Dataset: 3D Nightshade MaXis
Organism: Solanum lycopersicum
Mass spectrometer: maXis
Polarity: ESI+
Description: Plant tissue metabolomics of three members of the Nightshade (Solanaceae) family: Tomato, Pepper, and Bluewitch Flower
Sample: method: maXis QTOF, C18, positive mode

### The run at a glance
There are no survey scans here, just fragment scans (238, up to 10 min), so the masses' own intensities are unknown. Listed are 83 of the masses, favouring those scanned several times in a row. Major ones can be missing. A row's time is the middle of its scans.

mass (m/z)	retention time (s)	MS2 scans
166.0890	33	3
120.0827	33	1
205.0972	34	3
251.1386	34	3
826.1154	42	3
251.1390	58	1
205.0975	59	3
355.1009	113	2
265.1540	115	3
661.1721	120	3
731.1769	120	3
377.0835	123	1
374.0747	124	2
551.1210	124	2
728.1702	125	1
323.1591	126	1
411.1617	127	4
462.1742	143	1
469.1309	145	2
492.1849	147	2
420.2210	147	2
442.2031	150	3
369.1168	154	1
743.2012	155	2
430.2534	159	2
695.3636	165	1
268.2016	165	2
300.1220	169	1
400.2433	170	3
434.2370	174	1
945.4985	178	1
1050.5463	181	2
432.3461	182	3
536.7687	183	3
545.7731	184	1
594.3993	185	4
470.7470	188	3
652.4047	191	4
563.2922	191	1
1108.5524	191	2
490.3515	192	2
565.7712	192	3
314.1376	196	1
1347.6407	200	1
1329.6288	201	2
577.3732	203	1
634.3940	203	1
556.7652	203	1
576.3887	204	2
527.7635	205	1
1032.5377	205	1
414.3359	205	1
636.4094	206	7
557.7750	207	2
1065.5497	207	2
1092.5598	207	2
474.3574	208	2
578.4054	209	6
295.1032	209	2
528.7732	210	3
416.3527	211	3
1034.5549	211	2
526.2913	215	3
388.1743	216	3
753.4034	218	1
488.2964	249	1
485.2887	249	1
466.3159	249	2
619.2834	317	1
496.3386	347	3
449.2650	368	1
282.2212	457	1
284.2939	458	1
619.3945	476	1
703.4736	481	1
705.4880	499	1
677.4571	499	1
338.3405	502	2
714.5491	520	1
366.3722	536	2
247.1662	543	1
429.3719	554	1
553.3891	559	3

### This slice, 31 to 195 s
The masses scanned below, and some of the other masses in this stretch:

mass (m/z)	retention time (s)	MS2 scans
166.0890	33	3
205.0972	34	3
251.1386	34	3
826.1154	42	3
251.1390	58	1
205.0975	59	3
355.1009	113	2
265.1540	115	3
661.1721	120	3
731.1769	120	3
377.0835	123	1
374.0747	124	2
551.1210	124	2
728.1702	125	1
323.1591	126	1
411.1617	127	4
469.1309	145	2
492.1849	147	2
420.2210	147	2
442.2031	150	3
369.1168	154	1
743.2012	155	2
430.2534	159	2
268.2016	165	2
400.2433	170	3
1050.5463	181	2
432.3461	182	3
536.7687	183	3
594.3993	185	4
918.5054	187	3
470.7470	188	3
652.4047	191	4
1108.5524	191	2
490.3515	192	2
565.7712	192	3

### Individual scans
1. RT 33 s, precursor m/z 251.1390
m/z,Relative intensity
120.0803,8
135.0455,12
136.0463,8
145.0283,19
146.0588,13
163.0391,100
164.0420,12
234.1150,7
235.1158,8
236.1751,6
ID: Candidate ion formulas, none certain: C13H19N2O3+, score 0.55. The first would be C13H18N2O3 as [M+H]+. Under C13H19N2O3+: assigned product ions: 163.0391 C9H7O3+, 120.0803 C8H10N+.

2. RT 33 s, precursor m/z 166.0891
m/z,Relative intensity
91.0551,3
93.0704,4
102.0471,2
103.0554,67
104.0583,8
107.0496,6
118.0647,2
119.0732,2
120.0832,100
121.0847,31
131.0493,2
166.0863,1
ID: Losses from the precursor: CH2O2 to 120.0832.

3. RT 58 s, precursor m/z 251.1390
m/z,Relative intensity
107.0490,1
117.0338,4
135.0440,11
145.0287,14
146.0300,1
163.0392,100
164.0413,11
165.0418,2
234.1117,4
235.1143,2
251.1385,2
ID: Likely Caffeoyl putrescin, NCCCCNC(=O)C=Cc1ccc(O)c(O)c1 (C13H18N2O3, [M+H]+). (p = 0.88). Likely class: Cinnamic acids and derivatives.
Assigned peaks: 251.1385: C13H19N2O3+ (precursor); 234.1117: C13H16NO3+; 163.0392: C9H7O3+ caffeoyl acylium; 135.0440: C8H7O2+; 117.0338: C8H5O+
Candidates for C13H18N2O3 [M+H]+, with the chance of each: Caffeoyl putrescin, NCCCCNC(=O)C=Cc1ccc(O)c(O)c1 (88%); none of these (12%)

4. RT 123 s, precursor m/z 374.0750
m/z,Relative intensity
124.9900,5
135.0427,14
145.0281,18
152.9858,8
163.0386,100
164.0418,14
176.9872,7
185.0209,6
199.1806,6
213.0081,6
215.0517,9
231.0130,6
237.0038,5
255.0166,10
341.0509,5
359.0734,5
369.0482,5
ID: Unassigned.

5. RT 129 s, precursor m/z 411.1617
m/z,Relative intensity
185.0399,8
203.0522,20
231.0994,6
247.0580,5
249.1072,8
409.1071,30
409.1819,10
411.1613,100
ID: Tentative composition C18H28NaO9+.

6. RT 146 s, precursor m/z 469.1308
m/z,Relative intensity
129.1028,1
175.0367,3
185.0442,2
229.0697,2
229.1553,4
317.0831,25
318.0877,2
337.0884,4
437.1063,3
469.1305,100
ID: [M+Na]+ of C19H26O12; probably Gaultherin, COC(=O)c1ccccc1OC1OC(COC2OCC(O)C(O)C2O)C(O)C(O)C1O or a near isomer. (p = 0.88). Likely class: Organooxygen compounds.
Assigned peaks: 469.1305: C19H26NaO12+ (precursor); 437.1063: C18H22NaO11+; 337.0884: C14H18NaO8+; 317.0831: C11H18NaO9+; 229.1553: C14H22NaO+; 185.0442: C8H9O5+; 175.0367: C8H8NaO3+
Candidates for C19H26O12 [M+Na]+, with the chance of each: Gaultherin, COC(=O)c1ccccc1OC1OC(COC2OCC(O)C(O)C2O)C(O)C(O)C1O (40%); none of these (60%)

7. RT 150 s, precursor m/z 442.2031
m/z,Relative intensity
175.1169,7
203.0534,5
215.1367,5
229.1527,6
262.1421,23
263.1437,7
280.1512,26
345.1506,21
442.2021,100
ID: Likely formula C19H33NO9 ([M+Na]+, ion C19H33NNaO9+). Another ion of the same compound would help confirm this. (p = 0.88).
Assigned peaks: 442.2021: C19H33NNaO9+ (precursor); 345.1506: C14H26NaO8+; 280.1512: C13H23NNaO4+; 262.1421: C13H21NNaO3+; 203.0534: C6H12NaO6+

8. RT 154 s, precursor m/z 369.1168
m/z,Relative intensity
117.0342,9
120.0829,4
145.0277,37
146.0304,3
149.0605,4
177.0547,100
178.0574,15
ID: Tentatively 3-O-Feruloylquinic acid, COc1cc(C=CC(=O)OC2CC(O)(C(=O)O)CC(O)C2O)ccc1O (C17H20O9, [M+H]+). (p = 0.68). Likely class: Organooxygen compounds.
Assigned peaks: 177.0547: C10H9O3+; 145.0277: C9H5O2+; 117.0342: C8H5O+
Candidates for C17H20O9 [M+H]+, with the chance of each: 3-O-Feruloylquinic acid, COc1cc(C=CC(=O)OC2CC(O)(C(=O)O)CC(O)C2O)ccc1O (68%); COc1ccc(C=CC(=O)OC2CC(O)(C(=O)O)CC(O)C2O)cc1O (8%); 4-Feruloylquinic acid, COc1cc(C=CC(=O)OC2C(O)CC(O)(C(=O)O)CC2O)ccc1O (4%); none of these (20%)

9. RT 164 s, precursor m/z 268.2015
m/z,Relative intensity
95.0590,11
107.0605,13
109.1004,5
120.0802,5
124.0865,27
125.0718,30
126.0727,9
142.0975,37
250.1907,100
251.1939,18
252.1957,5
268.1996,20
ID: Tentatively CCCCCCCC(=O)NC(CO)Cc1cnc[nH]1 (C14H25N3O2, [M+H]+). (p = 0.62).
Assigned peaks: 268.1996: C14H26N3O2+ (precursor); 250.1907: C14H24N3O+; 142.0975: C6H12N3O+; 125.0718: C6H9N2O+; 124.0865: C6H10N3+; 120.0802: C8H10N+; 109.1004: C8H13+; 107.0605: C6H7N2+
Candidates for C14H25N3O2 [M+H]+, with the chance of each: CCCCCCCC(=O)NC(CO)Cc1cnc[nH]1 (62%); none of these (38%)

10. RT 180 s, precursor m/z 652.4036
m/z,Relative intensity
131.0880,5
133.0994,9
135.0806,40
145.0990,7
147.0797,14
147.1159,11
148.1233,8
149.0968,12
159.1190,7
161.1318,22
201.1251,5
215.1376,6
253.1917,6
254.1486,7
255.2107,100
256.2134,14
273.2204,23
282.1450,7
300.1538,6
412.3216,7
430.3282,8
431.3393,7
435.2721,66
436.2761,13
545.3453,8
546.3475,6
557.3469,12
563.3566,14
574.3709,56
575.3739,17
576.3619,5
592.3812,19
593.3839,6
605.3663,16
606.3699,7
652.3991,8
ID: Tentative composition C35H58NO10+. (p = 0.51).
Assigned peaks: 652.3991: C35H58NO10+ (precursor); 605.3663: C34H53O9+; 592.3812: C33H54NO8+; 563.3566: C32H51O8+; 557.3469: C33H49O7+; 545.3453: C32H49O7+; 435.2721: C25H39O6+; 412.3216: C27H42NO2+; 273.2204: C19H29O+; 255.2107: C19H27+; 161.1318: C12H17+; 149.0968: C10H13O+; 147.1159: C11H15+; 147.0797: C10H11O+; 135.0806: C9H11O+
Candidates for C35H57NO10 [M+H]+, with the chance of each: CC(=O)OC1CC(CO)CNC12OC1CC3C4CCC5CC(OC6OC(CO)C(O)C(O)C6O)CCC5(C)C4CCC3(C)C1C2C (in silico) (13%); none of these (87%)

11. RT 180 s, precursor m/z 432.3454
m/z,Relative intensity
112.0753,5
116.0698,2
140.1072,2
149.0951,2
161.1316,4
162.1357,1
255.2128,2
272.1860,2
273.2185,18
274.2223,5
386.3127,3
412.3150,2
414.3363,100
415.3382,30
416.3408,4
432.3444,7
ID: Likely formula C27H45NO3 ([M+H]+, ion C27H46NO3+). (p = 0.92). Likely class: Steroids and steroid derivatives. This scan alone may not settle the call.
Assigned peaks: 432.3444: C27H46NO3+ (precursor); 414.3363: C27H44NO2+; 161.1316: C12H17+; 112.0753: C6H10NO+
Candidates for C27H45NO3 [M+H]+, with the chance of each: CC1CNC2(OC3CC4C5CCC6CC(O)CCC6(C)C5CCC4(C)C3C2C)C(O)C1 (16%); Peimine, CC1CCC2N(C1)CC1C3CC4C(CC(O)C5CC(O)CCC54C)C3CCC1C2(C)O (8%); CC1CNC2C(C)C3C(CC4C5CCC6CC(O)CCC6(C)C5CCC43C)OC2(O)C1 (8%); CC1CNC2(CC1O)OC1CC3C4CCC5CC(O)CCC5(C)C4CCC3(C)C1C2C (4%); none of these (64%)

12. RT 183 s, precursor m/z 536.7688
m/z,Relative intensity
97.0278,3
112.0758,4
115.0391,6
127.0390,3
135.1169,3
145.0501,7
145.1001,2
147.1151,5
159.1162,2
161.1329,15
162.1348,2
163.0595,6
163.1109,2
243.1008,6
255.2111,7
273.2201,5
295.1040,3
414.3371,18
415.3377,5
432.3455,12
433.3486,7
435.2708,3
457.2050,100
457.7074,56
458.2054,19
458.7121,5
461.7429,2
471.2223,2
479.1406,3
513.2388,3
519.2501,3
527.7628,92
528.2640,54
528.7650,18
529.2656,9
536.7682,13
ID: Low-mass fragments fit 161.1329 C12H17+, 115.0391 C5H7O3+.

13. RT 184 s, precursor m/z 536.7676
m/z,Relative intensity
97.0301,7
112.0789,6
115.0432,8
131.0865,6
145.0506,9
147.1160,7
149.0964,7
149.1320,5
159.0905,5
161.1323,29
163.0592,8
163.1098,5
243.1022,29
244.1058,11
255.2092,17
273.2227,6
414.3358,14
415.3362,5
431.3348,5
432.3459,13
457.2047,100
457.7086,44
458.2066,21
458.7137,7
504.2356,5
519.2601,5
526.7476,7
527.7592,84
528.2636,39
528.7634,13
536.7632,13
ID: Low-mass fragments fit 161.1323 C12H17+, 131.0865 C10H11+.

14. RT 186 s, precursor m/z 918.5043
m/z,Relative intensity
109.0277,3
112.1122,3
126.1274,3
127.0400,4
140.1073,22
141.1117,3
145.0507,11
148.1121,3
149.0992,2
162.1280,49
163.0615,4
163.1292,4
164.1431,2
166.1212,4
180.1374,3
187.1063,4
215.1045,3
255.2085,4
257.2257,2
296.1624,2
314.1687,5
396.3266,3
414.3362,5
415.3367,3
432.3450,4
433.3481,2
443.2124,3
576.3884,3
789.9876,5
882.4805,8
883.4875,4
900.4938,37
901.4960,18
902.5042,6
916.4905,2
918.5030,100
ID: Tentative composition C45H76NO18+. (p = 0.69).
Assigned peaks: 918.5030: C45H76NO18+ (precursor); 900.4938: C45H74NO17+; 882.4805: C45H72NO16+; 576.3884: C33H54NO7+; 443.2124: C18H35O12+; 433.3481: C31H45O+; 415.3367: C31H43+; 414.3362: C27H44NO2+; 396.3266: C27H42NO+; 180.1374: C11H18NO+; 162.1280: C11H16N+; 148.1121: C10H14N+; 140.1073: C8H14NO+; 127.0400: C6H7O3+; 126.1274: C8H16N+; 112.1122: C7H14N+; 109.0277: C6H5O2+

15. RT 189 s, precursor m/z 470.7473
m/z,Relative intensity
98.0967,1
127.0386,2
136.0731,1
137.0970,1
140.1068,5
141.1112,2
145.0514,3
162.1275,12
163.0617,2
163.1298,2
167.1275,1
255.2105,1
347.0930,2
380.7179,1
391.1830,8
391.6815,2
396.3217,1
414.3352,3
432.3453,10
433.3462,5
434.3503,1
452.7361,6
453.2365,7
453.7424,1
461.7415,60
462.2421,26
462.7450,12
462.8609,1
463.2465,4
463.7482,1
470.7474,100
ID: Losses from the precursor: H2O to 452.7361. Low-mass fragments fit 162.1275 C11H16N+.

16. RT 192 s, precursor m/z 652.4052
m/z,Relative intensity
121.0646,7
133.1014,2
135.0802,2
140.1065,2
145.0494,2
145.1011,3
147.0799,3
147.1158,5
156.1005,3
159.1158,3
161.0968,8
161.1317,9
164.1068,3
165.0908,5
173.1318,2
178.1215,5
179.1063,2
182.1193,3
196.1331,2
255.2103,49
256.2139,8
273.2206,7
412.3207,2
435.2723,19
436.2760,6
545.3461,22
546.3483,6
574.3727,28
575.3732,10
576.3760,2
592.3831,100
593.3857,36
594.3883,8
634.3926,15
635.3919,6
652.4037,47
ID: Likely formula C35H57NO10 ([M+H]+, ion C35H58NO10+). (p = 0.86).
Assigned peaks: 652.4037: C35H58NO10+ (precursor); 634.3926: C35H56NO9+; 592.3831: C33H54NO8+; 574.3727: C33H52NO7+; 545.3461: C32H49O7+; 435.2723: C25H39O6+; 273.2206: C19H29O+; 255.2103: C19H27+; 178.1215: C11H16NO+; 165.0908: C10H13O2+; 161.1317: C12H17+; 161.0968: C11H13O+; 147.1158: C11H15+; 121.0646: C8H9O+
Candidates for C35H57NO10 [M+H]+, with the chance of each: CC(=O)OC1CC(CO)CNC12OC1CC3C4CCC5CC(OC6OC(CO)C(O)C(O)C6O)CCC5(C)C4CCC3(C)C1C2C (in silico) (21%); none of these (79%)

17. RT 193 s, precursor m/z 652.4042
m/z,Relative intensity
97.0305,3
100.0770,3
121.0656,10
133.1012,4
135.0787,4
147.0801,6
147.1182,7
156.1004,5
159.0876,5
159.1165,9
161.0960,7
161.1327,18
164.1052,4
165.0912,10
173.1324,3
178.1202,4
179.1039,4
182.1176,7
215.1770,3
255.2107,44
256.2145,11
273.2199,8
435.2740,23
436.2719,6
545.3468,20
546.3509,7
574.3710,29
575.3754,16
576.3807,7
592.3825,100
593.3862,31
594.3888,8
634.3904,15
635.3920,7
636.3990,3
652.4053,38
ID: Likely formula C35H57NO10 ([M+H]+, ion C35H58NO10+). (p = 0.86).
Assigned peaks: 652.4053: C35H58NO10+ (precursor); 592.3825: C33H54NO8+; 575.3754: C30H55O10+; 545.3468: C32H49O7+; 436.2719: C24H38NO6+; 435.2740: C25H39O6+; 273.2199: C19H29O+; 255.2107: C19H27+; 182.1176: C10H16NO2+; 165.0912: C10H13O2+; 161.1327: C12H17+; 161.0960: C11H13O+; 159.1165: C12H15+; 147.0801: C10H11O+; 121.0656: C8H9O+
Candidates for C35H57NO10 [M+H]+, with the chance of each: CC(=O)OC1CC(CO)CNC12OC1CC3C4CCC5CC(OC6OC(CO)C(O)C(O)C6O)CCC5(C)C4CCC3(C)C1C2C (in silico) (21%); none of these (79%)

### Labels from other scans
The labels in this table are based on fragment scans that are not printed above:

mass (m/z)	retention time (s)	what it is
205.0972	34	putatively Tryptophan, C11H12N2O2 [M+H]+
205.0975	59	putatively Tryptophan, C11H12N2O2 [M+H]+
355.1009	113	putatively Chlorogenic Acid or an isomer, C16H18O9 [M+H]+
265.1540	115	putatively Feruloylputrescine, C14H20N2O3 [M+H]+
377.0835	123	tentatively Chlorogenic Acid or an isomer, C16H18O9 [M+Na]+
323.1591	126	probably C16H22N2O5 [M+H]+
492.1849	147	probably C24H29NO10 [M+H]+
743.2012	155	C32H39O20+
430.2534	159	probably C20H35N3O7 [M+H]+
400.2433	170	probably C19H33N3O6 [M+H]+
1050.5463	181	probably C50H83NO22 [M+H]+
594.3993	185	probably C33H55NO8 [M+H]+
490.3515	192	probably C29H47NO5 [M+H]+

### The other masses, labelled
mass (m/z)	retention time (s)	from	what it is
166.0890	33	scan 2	no label
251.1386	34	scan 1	no label
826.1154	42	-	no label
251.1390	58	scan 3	likely Caffeoyl putrescin, C13H18N2O3 [M+H]+
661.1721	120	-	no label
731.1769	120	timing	probably [2M+Na]+ of the molecule that gives 377.0835 (tentatively Chlorogenic Acid or an isomer)
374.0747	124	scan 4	no label
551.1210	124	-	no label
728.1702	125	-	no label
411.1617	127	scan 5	tentatively C18H28NaO9+
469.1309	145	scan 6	likely Gaultherin or an isomer, C19H26O12 [M+Na]+
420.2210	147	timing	probably [M+H]+ of the molecule that gives 442.2031 (C19H33NO9)
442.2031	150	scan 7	probably C19H33NO9 [M+Na]+
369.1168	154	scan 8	tentatively 3-O-Feruloylquinic acid, C17H20O9 [M+H]+
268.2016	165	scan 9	tentatively CCCCCCCC(=O)NC(CO)Cc1cnc[nH]1, C14H25N3O2 [M+H]+
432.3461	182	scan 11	probably C27H45NO3 [M+H]+
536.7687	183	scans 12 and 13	no label
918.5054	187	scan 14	tentatively C45H76NO18+
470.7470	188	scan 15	no label
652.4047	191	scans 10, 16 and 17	probably C35H57NO10 [M+H]+
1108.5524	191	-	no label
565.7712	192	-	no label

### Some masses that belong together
- At 123 s, 2 masses probably come from one molecule, tentatively Chlorogenic Acid or an isomer (C16H18O9): 377.0835 [M+Na]+ and 731.1769 [2M+Na]+.
- At 150 s, 2 masses probably come from one molecule, C19H33NO9: 442.2031 [M+Na]+ and 420.2210 [M+H]+.